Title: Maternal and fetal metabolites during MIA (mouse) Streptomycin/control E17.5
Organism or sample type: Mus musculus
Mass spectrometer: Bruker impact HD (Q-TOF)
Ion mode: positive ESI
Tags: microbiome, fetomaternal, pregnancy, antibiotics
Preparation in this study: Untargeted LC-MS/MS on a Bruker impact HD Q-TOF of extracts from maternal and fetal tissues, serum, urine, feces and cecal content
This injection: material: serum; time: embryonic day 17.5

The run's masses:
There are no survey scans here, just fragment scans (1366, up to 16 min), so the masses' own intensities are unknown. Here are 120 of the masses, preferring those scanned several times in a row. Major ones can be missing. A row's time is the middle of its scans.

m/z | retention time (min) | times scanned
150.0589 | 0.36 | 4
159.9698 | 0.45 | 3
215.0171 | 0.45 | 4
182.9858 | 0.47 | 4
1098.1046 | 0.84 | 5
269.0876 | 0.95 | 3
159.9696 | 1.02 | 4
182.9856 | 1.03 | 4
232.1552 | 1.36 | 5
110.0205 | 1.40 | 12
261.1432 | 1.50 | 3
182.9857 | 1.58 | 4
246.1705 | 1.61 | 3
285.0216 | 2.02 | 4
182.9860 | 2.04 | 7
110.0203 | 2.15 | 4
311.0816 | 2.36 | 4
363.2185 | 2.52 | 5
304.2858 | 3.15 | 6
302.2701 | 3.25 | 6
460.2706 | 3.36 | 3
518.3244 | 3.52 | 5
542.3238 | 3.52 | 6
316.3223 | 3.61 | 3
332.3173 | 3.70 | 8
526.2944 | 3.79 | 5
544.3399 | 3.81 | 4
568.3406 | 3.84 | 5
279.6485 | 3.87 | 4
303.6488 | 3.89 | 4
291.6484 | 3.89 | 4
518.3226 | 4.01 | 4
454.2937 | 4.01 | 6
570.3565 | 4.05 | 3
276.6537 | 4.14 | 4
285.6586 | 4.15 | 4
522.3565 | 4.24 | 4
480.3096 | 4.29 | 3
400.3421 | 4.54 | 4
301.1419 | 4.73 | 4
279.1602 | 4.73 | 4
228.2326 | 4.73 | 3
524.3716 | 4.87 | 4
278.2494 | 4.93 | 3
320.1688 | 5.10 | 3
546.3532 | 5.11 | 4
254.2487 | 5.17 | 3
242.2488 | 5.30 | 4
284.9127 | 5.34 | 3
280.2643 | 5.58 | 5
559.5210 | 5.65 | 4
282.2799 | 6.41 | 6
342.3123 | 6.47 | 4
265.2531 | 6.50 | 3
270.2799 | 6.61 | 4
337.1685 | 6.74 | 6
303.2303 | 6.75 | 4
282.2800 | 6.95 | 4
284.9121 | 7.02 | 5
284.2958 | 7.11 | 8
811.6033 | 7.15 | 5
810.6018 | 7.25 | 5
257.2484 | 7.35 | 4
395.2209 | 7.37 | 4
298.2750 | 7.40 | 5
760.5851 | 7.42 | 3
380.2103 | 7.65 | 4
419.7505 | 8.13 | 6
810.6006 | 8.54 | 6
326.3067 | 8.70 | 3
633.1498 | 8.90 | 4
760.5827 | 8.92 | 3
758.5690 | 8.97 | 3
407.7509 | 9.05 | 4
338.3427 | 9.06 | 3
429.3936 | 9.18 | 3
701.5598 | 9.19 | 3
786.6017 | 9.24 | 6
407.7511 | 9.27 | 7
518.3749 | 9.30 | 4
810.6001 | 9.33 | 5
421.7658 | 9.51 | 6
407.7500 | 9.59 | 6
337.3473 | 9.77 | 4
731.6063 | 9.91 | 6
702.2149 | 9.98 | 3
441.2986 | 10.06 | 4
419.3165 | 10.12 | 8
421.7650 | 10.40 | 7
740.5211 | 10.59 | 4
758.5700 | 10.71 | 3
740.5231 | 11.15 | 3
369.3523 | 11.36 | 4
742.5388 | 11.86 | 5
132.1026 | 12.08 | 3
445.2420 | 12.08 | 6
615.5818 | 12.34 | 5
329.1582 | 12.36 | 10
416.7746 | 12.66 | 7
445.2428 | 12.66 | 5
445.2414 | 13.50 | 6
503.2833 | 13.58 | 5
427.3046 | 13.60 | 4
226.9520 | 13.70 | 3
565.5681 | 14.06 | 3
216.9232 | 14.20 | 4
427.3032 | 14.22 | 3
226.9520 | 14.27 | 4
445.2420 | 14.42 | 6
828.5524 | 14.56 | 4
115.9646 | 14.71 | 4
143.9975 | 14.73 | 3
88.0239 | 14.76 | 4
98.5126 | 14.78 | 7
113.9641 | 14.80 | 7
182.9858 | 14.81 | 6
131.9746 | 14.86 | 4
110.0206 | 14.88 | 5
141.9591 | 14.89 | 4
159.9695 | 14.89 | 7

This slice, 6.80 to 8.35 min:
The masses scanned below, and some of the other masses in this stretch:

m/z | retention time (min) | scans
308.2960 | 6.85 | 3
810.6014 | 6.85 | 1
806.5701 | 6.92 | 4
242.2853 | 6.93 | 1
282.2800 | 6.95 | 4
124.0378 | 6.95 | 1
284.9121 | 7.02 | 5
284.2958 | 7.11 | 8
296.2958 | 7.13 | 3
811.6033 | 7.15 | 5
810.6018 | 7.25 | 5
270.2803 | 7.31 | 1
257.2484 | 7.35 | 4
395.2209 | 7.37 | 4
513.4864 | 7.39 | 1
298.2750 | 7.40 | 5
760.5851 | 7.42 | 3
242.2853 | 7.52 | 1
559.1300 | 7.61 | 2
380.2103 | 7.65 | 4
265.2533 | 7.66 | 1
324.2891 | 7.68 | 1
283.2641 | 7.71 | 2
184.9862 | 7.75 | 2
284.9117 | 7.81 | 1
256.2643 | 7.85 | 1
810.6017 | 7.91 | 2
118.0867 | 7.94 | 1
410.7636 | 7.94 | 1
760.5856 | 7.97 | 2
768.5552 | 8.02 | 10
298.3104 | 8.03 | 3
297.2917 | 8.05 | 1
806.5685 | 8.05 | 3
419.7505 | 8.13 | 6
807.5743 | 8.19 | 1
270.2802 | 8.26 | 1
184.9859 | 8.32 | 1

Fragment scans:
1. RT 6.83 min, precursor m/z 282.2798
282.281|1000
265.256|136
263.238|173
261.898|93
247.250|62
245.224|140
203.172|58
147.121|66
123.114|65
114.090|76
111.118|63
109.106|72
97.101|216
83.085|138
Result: Ion formula C18H36NO+; adduct and structure open.

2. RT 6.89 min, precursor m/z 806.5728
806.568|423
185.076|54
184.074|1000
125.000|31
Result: [M+H]+ of PC 38:6, C46H80NO8P. Estimated probability 0.95.
Peak assignments: 806.568: precursor; 184.074: C5H15NO4P+

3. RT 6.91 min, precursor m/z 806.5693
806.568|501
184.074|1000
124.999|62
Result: Ion C46H81NO8P+, likely [M+H]+ of C46H80NO8P; structure open. Estimated probability 0.94. Likely class: Glycerophospholipids.
Peak assignments: 806.568: precursor; 184.074: C5H15NO4P+; 124.999: C2H6O4P+

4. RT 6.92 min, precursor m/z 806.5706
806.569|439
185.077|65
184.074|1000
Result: [M+H]+ of PC 38:6, C46H80NO8P. Estimated probability 0.95.
Peak assignments: 806.569: precursor; 184.074: C5H15NO4P+

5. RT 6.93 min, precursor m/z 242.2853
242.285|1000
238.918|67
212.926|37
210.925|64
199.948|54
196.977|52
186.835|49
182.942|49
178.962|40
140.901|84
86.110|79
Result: Tentative composition C16H36N+.

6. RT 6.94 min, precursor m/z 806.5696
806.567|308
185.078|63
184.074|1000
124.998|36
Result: Ion C46H81NO8P+, likely [M+H]+ of C46H80NO8P; structure open. Estimated probability 0.94.
Peak assignments: 806.567: precursor; 184.074: C5H15NO4P+

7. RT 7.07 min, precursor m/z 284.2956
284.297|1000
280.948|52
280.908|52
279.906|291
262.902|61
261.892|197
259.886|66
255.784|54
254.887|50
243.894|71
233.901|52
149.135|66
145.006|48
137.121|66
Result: Tentative composition C18H38NO+.

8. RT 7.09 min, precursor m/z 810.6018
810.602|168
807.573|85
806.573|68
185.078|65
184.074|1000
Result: Lipid: PC 38:4 (C46H84NO8P, [M+H]+).
Peak assignments: 810.602: precursor; 184.074: C5H15NO4P+

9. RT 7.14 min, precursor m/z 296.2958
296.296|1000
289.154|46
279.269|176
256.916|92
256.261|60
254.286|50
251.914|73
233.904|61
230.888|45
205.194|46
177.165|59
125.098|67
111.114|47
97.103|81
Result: Tentative composition C19H38NO+.

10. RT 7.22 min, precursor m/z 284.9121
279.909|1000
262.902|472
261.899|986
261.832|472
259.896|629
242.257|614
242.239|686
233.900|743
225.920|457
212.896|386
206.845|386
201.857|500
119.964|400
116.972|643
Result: No formula scored well. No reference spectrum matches.

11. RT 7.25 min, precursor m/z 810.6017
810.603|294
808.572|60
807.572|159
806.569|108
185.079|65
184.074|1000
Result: Lipid: PC 38:4 (C46H84NO8P, [M+H]+).
Peak assignments: 810.603: precursor; 184.074: C5H15NO4P+

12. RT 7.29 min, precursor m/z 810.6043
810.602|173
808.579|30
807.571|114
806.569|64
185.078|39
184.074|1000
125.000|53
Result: Fragments are those of a phosphatidylcholine. Mass fits PC 38:4, C46H84NO8P, as [M+H]+. Only the total of carbons and double bonds is known.
Peak assignments: 810.602: precursor; 184.074: C5H15NO4P+; 125.000: C2H6O4P+

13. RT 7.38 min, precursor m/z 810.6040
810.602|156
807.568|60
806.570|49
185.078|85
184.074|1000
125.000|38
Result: Fragments are those of a phosphatidylcholine. Mass fits PC 38:4, C46H84NO8P, as [M+H]+.
Peak assignments: 810.602: precursor; 184.074: C5H15NO4P+

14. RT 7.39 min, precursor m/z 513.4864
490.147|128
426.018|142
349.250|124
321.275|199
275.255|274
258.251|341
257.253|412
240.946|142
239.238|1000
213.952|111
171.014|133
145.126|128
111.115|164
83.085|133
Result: Tentative composition C32H65O4+. A better scan would help confirm this. Some main peaks are unassigned, so the spectrum may be mixed.

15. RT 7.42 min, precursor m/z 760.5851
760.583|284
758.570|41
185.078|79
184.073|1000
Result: phosphatidylcholine; PC 34:1; C42H82NO8P; [M+H]+.
Peak assignments: 760.583: precursor; 184.073: C5H15NO4P+

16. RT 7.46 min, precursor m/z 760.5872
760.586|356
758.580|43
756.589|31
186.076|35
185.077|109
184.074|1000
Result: Lipid: PC 34:1 (C42H82NO8P, [M+H]+). Sum composition; the individual chains are not resolved.
Peak assignments: 760.586: precursor; 184.074: C5H15NO4P+

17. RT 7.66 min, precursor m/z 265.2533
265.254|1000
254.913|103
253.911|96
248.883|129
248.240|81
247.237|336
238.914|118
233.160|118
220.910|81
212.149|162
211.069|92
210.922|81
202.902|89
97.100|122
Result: Tentative composition C18H33O+. This ion alone may not settle the call.

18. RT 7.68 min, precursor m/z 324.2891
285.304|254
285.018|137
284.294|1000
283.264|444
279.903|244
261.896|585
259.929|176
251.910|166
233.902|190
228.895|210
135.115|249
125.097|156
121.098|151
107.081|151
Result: Tentative composition C20H38NO2+. Some main peaks are unassigned, so the spectrum may be mixed.

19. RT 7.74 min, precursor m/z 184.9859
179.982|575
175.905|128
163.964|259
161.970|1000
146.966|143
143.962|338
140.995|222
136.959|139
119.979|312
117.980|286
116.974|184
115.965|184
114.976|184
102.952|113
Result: Likely inorganic or metal-containing ion. A better scan would help confirm this. Estimated probability 0.78.

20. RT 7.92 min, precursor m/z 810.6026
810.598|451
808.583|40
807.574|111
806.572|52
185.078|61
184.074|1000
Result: PC 38:4, C46H84NO8P, [M+H]+; phosphatidylcholine by its class-specific fragments.
Peak assignments: 810.598: precursor; 184.074: C5H15NO4P+

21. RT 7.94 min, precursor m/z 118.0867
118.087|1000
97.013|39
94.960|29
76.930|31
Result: Tentative composition C5H12NO2+.

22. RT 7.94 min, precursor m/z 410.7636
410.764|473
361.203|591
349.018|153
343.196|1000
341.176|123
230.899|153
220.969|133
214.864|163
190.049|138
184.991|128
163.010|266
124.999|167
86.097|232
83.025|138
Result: No formula scored well. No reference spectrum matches.

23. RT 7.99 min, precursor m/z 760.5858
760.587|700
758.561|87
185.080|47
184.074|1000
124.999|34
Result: Lipid: PC 34:1 (C42H82NO8P, [M+H]+).
Peak assignments: 760.587: precursor; 184.074: C5H15NO4P+

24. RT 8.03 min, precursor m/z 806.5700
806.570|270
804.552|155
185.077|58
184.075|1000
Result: Fragments are those of a phosphatidylcholine. Mass fits PC 38:6, C46H80NO8P, as [M+H]+.

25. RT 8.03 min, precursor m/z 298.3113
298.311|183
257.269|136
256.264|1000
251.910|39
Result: Precursor loses C3H6 to 256.264. Candidate ion formulas, none certain: C19H40NO+ 0.53. The first would be C19H39NO as [M+H]+. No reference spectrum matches.

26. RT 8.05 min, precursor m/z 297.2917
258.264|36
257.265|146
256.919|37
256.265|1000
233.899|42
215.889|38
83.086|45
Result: Tentative composition C18H37N2O+. A better scan would help confirm this. Estimated probability 0.69.
Peak assignments: 256.265: C16H34NO+; 83.086: C6H11+

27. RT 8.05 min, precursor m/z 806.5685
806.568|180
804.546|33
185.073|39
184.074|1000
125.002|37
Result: Ion C46H81NO8P+, likely [M+H]+ of C46H80NO8P; structure open. Estimated probability 0.94.
Peak assignments: 806.568: precursor; 184.074: C5H15NO4P+

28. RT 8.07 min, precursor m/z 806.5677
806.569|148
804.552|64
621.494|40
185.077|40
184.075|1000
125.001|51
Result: Lipid: PC 38:6 (C46H80NO8P, [M+H]+).
Peak assignments: 806.569: precursor; 125.001: C2H6O4P+

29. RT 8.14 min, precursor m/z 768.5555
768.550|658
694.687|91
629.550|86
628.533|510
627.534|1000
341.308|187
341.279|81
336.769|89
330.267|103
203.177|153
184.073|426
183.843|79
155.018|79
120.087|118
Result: Ion formula C43H79NO8P+; adduct and structure open. Estimated probability 0.99.
Peak assignments: 768.550: precursor; 629.550: C41H73O4+; 628.533: C40H70NO4+; 627.534: C41H71O4+; 341.308: C21H41O3+; 330.267: C18H36NO4+; 184.073: C5H15NO4P+

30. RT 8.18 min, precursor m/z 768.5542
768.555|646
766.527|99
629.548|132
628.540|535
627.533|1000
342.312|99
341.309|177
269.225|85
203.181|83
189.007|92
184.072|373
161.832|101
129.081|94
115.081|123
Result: Ion formula C43H79NO8P+; adduct and structure open. Estimated probability 1.00.
Peak assignments: 768.555: precursor; 628.540: C37H75NO4P+; 627.533: C41H71O4+; 269.225: C20H29+; 203.181: C15H23+

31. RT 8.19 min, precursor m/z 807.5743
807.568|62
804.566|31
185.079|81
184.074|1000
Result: Probably PC 38:6, C46H80NO8P, as [M+H]+. The selected precursor is its M+1 isotope peak. Estimated probability 0.81.

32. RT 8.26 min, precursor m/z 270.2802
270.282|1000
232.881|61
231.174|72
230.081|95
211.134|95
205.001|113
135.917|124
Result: Tentative composition C17H36NO+. A better scan would help confirm this.

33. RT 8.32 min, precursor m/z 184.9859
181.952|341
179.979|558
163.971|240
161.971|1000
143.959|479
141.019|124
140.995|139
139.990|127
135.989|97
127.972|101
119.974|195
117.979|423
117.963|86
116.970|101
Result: Likely inorganic or metal-containing ion. Estimated probability 0.80.

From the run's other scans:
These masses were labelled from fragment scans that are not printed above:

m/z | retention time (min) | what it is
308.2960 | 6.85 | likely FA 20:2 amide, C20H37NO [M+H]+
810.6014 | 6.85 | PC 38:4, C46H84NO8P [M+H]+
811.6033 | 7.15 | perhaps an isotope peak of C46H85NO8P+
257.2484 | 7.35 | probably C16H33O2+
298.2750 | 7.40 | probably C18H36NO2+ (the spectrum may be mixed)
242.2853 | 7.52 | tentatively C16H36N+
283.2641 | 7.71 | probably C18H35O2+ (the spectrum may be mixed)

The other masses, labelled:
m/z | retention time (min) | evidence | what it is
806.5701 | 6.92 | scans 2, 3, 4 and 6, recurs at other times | PC 38:6, C46H80NO8P [M+H]+ (perhaps background, or a peak's tail)
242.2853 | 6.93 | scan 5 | tentatively C16H36N+
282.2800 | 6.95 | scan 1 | probably C18H36NO+
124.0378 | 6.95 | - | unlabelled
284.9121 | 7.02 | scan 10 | unlabelled
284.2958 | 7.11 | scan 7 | tentatively C18H38NO+
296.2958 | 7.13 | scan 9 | tentatively C19H38NO+
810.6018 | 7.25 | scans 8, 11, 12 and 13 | PC 38:4, C46H84NO8P [M+H]+
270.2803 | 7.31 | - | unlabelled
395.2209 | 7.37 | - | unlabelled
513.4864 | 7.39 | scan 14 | tentatively C32H65O4+ (the spectrum may be mixed)
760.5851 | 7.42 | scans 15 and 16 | PC 34:1, C42H82NO8P [M+H]+
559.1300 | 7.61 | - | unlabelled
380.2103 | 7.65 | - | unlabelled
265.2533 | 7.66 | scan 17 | tentatively C18H33O+
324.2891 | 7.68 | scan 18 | tentatively C20H38NO2+ (the spectrum may be mixed)
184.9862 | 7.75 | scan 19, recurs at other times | probably an inorganic or metal-containing ion (perhaps background, or a peak's tail)
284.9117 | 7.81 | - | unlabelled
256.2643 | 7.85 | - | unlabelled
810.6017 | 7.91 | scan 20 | PC 38:4, C46H84NO8P [M+H]+
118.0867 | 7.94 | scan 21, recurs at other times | tentatively C5H12NO2+ (perhaps background, or a peak's tail)
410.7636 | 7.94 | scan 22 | unlabelled
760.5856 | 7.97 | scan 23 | PC 34:1, C42H82NO8P [M+H]+
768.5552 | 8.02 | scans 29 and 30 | C43H79NO8P+
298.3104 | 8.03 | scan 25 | unlabelled
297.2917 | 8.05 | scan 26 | tentatively C18H37N2O+
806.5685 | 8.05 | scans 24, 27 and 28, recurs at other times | PC 38:6, C46H80NO8P [M+H]+ (perhaps background, or a peak's tail)
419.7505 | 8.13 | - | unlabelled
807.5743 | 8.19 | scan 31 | perhaps an isotope peak of C46H81NO8P+
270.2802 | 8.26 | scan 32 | tentatively C17H36NO+
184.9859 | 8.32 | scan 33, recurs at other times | probably an inorganic or metal-containing ion (perhaps background, or a peak's tail)